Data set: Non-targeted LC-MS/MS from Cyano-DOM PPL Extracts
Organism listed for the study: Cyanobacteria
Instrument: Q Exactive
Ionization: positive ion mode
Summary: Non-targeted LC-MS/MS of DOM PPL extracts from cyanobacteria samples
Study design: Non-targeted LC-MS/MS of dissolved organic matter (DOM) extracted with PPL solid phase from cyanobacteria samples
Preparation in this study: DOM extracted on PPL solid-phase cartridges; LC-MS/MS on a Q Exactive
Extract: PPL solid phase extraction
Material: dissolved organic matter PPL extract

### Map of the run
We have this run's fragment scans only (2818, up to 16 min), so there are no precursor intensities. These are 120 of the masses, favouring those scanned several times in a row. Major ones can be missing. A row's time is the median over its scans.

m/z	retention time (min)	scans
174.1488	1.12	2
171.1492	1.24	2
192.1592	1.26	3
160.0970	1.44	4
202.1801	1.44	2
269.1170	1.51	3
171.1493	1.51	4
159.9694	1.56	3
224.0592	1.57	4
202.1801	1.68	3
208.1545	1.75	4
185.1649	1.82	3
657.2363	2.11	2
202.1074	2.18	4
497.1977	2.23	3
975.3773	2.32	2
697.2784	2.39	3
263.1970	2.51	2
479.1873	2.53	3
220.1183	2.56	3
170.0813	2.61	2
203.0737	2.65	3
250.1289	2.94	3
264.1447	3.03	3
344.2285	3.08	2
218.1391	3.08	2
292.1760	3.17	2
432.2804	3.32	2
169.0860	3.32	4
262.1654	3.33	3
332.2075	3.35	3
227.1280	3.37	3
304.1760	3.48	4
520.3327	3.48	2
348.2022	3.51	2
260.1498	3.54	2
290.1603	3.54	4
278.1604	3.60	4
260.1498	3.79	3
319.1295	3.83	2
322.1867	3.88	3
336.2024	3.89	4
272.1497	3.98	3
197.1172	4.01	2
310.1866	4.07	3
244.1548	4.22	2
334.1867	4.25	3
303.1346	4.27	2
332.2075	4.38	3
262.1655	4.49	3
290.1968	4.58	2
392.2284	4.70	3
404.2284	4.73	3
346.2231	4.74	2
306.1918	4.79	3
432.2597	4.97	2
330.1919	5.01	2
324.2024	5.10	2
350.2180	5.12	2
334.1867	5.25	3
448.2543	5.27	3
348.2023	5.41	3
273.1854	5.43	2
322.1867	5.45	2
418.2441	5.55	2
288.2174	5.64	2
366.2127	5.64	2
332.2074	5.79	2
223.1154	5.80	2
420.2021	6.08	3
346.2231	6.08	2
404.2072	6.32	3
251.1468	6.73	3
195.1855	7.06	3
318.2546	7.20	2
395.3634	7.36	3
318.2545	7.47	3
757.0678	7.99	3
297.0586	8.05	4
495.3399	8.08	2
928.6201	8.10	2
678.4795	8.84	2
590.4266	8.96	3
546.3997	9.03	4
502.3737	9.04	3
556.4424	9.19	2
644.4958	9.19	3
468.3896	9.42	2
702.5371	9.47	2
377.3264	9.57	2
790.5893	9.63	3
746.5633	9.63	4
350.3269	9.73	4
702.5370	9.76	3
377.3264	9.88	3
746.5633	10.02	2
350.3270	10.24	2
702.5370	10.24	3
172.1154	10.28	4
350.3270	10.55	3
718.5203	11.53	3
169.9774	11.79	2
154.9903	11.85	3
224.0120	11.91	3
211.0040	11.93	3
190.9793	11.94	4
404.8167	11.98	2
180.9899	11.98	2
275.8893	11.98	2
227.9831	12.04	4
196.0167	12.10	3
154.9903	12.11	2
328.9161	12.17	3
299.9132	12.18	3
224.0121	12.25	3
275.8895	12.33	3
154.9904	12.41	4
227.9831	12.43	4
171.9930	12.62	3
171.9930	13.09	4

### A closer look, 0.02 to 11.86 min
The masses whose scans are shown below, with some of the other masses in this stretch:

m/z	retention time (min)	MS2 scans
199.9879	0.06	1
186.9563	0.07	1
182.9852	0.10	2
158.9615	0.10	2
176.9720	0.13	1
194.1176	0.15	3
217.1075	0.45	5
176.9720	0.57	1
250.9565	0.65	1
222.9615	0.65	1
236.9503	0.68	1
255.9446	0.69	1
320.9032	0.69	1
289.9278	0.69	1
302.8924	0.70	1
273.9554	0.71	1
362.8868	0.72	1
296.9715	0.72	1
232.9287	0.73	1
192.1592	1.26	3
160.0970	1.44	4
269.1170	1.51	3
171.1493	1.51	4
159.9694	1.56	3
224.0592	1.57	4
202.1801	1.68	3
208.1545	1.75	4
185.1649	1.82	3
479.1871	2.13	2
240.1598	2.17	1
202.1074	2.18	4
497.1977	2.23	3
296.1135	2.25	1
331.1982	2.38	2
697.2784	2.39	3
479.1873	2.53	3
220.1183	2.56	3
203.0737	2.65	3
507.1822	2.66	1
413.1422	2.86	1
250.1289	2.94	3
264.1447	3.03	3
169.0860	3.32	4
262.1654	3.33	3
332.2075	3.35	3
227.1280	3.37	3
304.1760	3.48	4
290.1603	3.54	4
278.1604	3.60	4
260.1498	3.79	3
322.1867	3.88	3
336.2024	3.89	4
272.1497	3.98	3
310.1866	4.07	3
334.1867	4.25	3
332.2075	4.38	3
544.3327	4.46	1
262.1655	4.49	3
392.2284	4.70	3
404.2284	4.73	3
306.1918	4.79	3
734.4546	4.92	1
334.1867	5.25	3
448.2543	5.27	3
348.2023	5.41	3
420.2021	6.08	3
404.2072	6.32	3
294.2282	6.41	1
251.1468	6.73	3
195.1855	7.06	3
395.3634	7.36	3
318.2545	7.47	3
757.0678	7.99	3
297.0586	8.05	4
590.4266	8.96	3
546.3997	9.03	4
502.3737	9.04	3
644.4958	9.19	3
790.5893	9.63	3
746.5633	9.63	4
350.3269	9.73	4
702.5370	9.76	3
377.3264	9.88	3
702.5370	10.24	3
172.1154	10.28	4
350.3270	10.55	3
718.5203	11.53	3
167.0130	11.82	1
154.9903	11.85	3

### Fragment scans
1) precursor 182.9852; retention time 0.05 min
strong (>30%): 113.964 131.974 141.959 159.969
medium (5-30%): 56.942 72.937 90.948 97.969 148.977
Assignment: Reads as inorganic or metal-containing ion.

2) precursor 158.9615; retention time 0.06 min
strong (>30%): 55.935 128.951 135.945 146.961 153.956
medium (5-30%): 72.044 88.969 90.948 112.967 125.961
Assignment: Reads as salt cluster ion.

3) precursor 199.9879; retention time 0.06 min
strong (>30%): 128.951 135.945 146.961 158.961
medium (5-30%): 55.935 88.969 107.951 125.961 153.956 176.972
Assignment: Reads as inorganic or metal-containing ion.

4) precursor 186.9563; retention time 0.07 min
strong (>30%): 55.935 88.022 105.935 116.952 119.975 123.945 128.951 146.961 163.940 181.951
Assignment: Reads as inorganic or metal-containing ion.

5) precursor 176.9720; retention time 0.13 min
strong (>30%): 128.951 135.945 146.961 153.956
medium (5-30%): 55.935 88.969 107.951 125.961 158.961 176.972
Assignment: Reads as inorganic or metal-containing ion.

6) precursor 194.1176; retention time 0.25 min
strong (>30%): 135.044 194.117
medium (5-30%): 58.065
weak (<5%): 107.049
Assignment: Neutral losses: C3H9N to 135.044. Tentatively (4-carboxyphenyl)methyl-trimethylazanium, C[N+](C)(C)Cc1ccc(C(=O)O)cc1 or a related isomer (C11H16NO2, [M]+).
Chance of each structure for C11H16NO2 [M]+:
- (4-carboxyphenyl)methyl-trimethylazanium, C[N+](C)(C)Cc1ccc(C(=O)O)cc1, p=0.35
- (3-carboxyphenyl)methyl-trimethylazanium, C[N+](C)(C)Cc1cccc(C(=O)O)c1, p=0.06
- other, p=0.59

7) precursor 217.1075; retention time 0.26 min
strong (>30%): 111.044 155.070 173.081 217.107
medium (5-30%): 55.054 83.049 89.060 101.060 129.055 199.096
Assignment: Likely formula C10H16O5 ([M+H]+, ion C10H17O5+).
Chance of each structure:
- Lactone G (AA-DEG), O=C1CCCCC(=O)OCCOCCO1 as [M+H]+, p=0.29
- bis(2-hydroxyethyl) hexanedioate, O=C(CCCCC(=O)OCCO)OCCO as [M+H-H2O]+, p=0.05
- other, p=0.66

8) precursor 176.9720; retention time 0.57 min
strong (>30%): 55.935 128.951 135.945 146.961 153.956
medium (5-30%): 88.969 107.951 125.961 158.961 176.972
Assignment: Reads as inorganic or metal-containing ion.

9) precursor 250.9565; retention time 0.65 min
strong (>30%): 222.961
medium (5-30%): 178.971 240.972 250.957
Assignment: Reads as inorganic or metal-containing ion.

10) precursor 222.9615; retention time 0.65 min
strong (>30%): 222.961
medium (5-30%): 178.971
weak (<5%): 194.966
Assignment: Reads as inorganic or metal-containing ion.

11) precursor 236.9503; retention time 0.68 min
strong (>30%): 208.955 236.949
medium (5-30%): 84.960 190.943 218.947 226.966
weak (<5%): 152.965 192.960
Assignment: Reads as inorganic or metal-containing ion.

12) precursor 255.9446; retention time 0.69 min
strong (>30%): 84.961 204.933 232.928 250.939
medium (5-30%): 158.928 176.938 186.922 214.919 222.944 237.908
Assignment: Reads as inorganic or metal-containing ion.

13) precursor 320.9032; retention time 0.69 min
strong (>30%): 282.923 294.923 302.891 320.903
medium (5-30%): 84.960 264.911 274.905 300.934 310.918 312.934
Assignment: Reads as inorganic or metal-containing ion.

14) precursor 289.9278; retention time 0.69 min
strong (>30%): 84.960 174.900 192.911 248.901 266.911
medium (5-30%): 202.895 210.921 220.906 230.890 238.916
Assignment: Reads as inorganic or metal-containing ion.

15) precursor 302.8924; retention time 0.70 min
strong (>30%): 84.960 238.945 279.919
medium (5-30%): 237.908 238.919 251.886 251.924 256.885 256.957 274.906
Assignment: Reads as inorganic or metal-containing ion.

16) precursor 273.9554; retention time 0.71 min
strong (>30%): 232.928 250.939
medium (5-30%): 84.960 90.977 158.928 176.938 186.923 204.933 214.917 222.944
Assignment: Reads as inorganic or metal-containing ion.

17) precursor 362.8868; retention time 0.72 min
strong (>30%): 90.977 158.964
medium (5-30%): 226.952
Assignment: Reads as inorganic or metal-containing ion. A better scan would help confirm this.

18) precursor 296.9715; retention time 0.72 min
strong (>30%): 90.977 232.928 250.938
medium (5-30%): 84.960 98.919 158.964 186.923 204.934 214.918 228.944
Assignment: Reads as inorganic or metal-containing ion.

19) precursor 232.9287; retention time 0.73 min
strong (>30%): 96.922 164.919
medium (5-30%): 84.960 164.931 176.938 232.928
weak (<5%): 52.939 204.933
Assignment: Reads as inorganic or metal-containing ion.

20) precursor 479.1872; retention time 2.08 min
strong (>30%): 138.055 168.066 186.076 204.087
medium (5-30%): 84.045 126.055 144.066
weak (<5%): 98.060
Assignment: Likely (NAG)(NAM)-None, CC(=O)NC1C(OC2C(CO)OC(O)C(NC(C)=O)C2OC(C)C(=O)O)OC(CO)C(O)C1O or a close isomer (C19H32N2O13, [M+H-H2O]+). Likely class: Organooxygen compounds.
Chance of each structure:
- (NAG)(NAM)-None, CC(=O)NC1C(OC2C(CO)OC(O)C(NC(C)=O)C2OC(C)C(=O)O)OC(CO)C(O)C1O as [M+H-H2O]+, p=0.48
- (NAG)(anNAM)-None, CC(=O)NC1C(OC2C3COC(O3)C(NC(C)=O)C2OC(C)C(=O)O)OC(CO)C(O)C1O as [M+H]+, p=0.07
- beta-MurNAc-(1->4)-GlcpNAc, CC(=O)NC1C(O)OC(CO)C(OC2OC(CO)C(O)C(OC(C)C(=O)O)C2NC(C)=O)C1O as [M+H-H2O]+, p=0.07
- CC(=O)NC1C(OC(=O)C(C)OC2C(O)C(CO)OC(O)C2NC(C)=O)OC(CO)C(O)C1O as [M+H-H2O]+, p=0.03
- other, p=0.35

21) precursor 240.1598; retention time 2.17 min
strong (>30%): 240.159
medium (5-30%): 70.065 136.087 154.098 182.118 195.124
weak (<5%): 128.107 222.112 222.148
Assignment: Neutral losses: H2O to 222.148. Ion formula C13H22NO3+; adduct and structure open.

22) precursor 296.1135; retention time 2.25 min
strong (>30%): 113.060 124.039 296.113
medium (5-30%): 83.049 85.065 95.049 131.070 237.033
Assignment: Tentative composition C14H18NO6+.

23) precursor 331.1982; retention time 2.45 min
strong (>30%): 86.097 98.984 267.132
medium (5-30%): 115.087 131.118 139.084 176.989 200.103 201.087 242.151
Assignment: Likely formula C14H26N4O5 ([M+H]+, ion C14H27N4O5+).

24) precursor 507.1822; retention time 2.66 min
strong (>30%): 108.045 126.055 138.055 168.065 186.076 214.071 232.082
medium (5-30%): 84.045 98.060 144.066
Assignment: By mass alone: 144.066 C6H10NO3+, 108.045 C6H6NO+, 98.060 C5H8NO+, 84.045 C4H6NO+. Ranked ion formulas (unconfirmed): C20H31N2O13+ 0.63. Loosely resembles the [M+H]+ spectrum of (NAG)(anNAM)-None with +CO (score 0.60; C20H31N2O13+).

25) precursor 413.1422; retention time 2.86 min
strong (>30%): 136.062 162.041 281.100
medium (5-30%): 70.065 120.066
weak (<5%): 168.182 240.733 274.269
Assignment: Neutral losses: C5H8O4 to 281.100. [M+H]+ of C15H20N6O8, probably N6-Threonylcarbamoyladenosine, CC(O)C(NC(=O)Nc1ncnc2c1ncn2C1OC(CO)C(O)C1O)C(=O)O. Likely class: Purine nucleosides.
Chance of each structure for C15H20N6O8 [M+H]+:
- N6-Threonylcarbamoyladenosine, CC(O)C(NC(=O)Nc1ncnc2c1ncn2C1OC(CO)C(O)C1O)C(=O)O, p=0.75
- other, p=0.25

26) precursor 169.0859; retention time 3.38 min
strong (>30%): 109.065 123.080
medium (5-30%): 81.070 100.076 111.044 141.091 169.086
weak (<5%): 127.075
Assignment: Neutral losses: CH2O2 to 123.080, C2H4O2 to 109.065. Likely formula C9H12O3 ([M+H]+, ion C9H13O3+).
Chance of each structure for C9H12O3 [M+H]+:
- 3-methyl-2-(3-oxobutyl)-2H-furan-5-one, CC(=O)CCC1OC(=O)C=C1C, p=0.14
- 3,5-dimethyl-5-(2-oxopropyl)furan-2-one, CC(=O)CC1(C)C=C(C)C(=O)O1, p=0.14
- CC(=O)CCC1=C(C)COC1=O (in silico), p=0.05
- other, p=0.67

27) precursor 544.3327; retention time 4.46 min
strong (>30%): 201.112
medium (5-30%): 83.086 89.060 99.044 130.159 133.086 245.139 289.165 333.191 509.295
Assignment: Neutral losses: H2O + NH3 to 509.295. Tentatively O=C(CCCCCCC(=O)OCCOCCOCCOCCO)OCCOCCOCCOCCO (C24H46O12, [M+NH4]+).
Chance of each structure for C24H46O12 [M+NH4]+:
- O=C(CCCCCCC(=O)OCCOCCOCCOCCO)OCCOCCOCCOCCO, p=0.62
- other, p=0.38

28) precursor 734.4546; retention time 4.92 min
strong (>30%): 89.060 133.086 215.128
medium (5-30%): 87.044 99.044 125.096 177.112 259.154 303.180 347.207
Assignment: Likely formula C33H64O16 ([M+NH4]+, ion C33H68NO16+).

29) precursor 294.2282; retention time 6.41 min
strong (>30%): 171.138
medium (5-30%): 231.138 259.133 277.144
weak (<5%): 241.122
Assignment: Ion formula C14H32NO5+; adduct and structure open. Much of the strong signal is not assigned to this ion.

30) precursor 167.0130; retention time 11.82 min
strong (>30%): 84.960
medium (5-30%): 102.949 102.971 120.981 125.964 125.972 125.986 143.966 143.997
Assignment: Reads as inorganic or metal-containing ion.

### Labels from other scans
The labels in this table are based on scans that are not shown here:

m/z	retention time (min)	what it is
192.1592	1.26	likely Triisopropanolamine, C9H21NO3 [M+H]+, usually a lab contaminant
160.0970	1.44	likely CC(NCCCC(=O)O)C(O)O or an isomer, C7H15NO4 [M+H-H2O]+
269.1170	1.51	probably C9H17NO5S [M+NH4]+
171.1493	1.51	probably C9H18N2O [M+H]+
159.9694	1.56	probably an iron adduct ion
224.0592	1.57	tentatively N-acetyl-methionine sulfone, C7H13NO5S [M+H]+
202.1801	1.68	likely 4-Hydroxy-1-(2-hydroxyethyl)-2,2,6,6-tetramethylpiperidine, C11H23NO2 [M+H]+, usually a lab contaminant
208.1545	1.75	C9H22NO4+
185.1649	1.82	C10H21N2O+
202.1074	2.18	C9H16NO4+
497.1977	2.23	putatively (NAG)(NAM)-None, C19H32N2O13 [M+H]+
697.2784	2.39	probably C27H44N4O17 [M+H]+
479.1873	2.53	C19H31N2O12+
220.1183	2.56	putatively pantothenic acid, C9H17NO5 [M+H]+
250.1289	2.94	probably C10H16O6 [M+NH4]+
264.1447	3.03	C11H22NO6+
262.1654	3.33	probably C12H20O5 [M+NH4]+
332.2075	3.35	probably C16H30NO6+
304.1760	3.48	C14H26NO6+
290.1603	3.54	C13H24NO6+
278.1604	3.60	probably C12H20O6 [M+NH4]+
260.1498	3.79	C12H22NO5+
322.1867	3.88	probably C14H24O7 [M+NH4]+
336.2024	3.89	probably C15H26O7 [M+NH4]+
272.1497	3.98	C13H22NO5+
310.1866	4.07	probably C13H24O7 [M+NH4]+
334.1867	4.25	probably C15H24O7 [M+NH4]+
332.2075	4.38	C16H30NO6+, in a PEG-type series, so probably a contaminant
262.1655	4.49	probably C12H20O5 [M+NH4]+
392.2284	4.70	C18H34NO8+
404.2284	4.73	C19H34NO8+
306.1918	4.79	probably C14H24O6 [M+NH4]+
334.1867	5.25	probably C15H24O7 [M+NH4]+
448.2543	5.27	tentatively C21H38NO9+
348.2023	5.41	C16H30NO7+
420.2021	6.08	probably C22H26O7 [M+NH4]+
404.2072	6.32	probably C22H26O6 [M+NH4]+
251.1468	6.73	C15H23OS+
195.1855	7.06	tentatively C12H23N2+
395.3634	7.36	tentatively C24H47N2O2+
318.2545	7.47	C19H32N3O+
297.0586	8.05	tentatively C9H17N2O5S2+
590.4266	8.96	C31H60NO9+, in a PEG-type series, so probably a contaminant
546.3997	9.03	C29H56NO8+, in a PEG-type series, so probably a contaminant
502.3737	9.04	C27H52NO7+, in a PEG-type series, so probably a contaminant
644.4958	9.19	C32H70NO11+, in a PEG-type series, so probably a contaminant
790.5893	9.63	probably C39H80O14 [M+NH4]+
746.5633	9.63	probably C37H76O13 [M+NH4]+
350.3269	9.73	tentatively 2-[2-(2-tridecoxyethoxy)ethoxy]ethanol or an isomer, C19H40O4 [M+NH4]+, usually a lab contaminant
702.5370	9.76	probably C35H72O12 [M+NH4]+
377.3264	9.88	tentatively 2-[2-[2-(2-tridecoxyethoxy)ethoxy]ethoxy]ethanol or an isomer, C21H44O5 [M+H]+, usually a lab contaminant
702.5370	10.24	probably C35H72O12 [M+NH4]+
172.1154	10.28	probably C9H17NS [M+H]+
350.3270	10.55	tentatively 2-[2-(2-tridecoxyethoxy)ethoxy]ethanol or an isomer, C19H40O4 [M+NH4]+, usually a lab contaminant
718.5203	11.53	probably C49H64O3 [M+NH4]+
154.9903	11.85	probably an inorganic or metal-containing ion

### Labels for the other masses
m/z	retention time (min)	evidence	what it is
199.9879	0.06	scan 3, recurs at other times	probably an inorganic or metal-containing ion (perhaps background, or a peak's tail)
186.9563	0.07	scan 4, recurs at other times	probably an inorganic or metal-containing ion (perhaps background, or a peak's tail)
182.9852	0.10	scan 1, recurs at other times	probably an inorganic or metal-containing ion (perhaps background, or a peak's tail)
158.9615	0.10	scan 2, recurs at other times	probably a salt cluster ion (perhaps background, or a peak's tail)
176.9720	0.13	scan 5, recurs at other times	probably an inorganic or metal-containing ion (perhaps background, or a peak's tail)
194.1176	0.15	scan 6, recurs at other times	tentatively (4-carboxyphenyl)methyl-trimethylazanium or an isomer, C11H16NO2 [M]+, usually a lab contaminant (perhaps background, or a peak's tail)
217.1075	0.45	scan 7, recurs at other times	probably C10H16O5 [M+H]+ (perhaps background, or a peak's tail)
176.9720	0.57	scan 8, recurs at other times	probably an inorganic or metal-containing ion (perhaps background, or a peak's tail)
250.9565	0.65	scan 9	probably an inorganic or metal-containing ion
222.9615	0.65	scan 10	probably an inorganic or metal-containing ion
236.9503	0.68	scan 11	probably an inorganic or metal-containing ion
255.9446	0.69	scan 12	probably an inorganic or metal-containing ion
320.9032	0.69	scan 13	probably an inorganic or metal-containing ion
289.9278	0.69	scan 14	probably an inorganic or metal-containing ion
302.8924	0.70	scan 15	probably an inorganic or metal-containing ion
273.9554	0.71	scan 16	probably an inorganic or metal-containing ion
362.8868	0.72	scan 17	probably an inorganic or metal-containing ion
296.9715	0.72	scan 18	probably an inorganic or metal-containing ion
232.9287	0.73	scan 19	probably an inorganic or metal-containing ion
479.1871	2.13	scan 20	likely (NAG)(NAM)-None or an isomer, C19H32N2O13 [M+H-H2O]+
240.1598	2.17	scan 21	probably C13H22NO3+
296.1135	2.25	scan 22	tentatively C14H18NO6+
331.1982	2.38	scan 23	probably C14H26N4O5 [M+H]+
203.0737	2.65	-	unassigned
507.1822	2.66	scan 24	unassigned
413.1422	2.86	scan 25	likely N6-Threonylcarbamoyladenosine, C15H20N6O8 [M+H]+
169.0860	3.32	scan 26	probably C9H12O3 [M+H]+
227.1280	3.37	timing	probably [M+H-H2O]+ of the molecule that gives 262.1654 (C12H20O5)
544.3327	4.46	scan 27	tentatively O=C(CCCCCCC(=O)OCCOCCOCCOCCO)OCCOCCOCCOCCO, C24H46O12 [M+NH4]+, usually a lab contaminant
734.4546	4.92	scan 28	probably C33H64O16 [M+NH4]+, in a PEG-type series, so probably a contaminant
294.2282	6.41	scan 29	probably C14H32NO5+ (the spectrum may be mixed)
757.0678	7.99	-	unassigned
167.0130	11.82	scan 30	probably an inorganic or metal-containing ion

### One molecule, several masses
- At 3.33 min, 2 masses probably come from one molecule, C12H20O5: 262.1654 [M+NH4]+ and 227.1280 [M+H-H2O]+.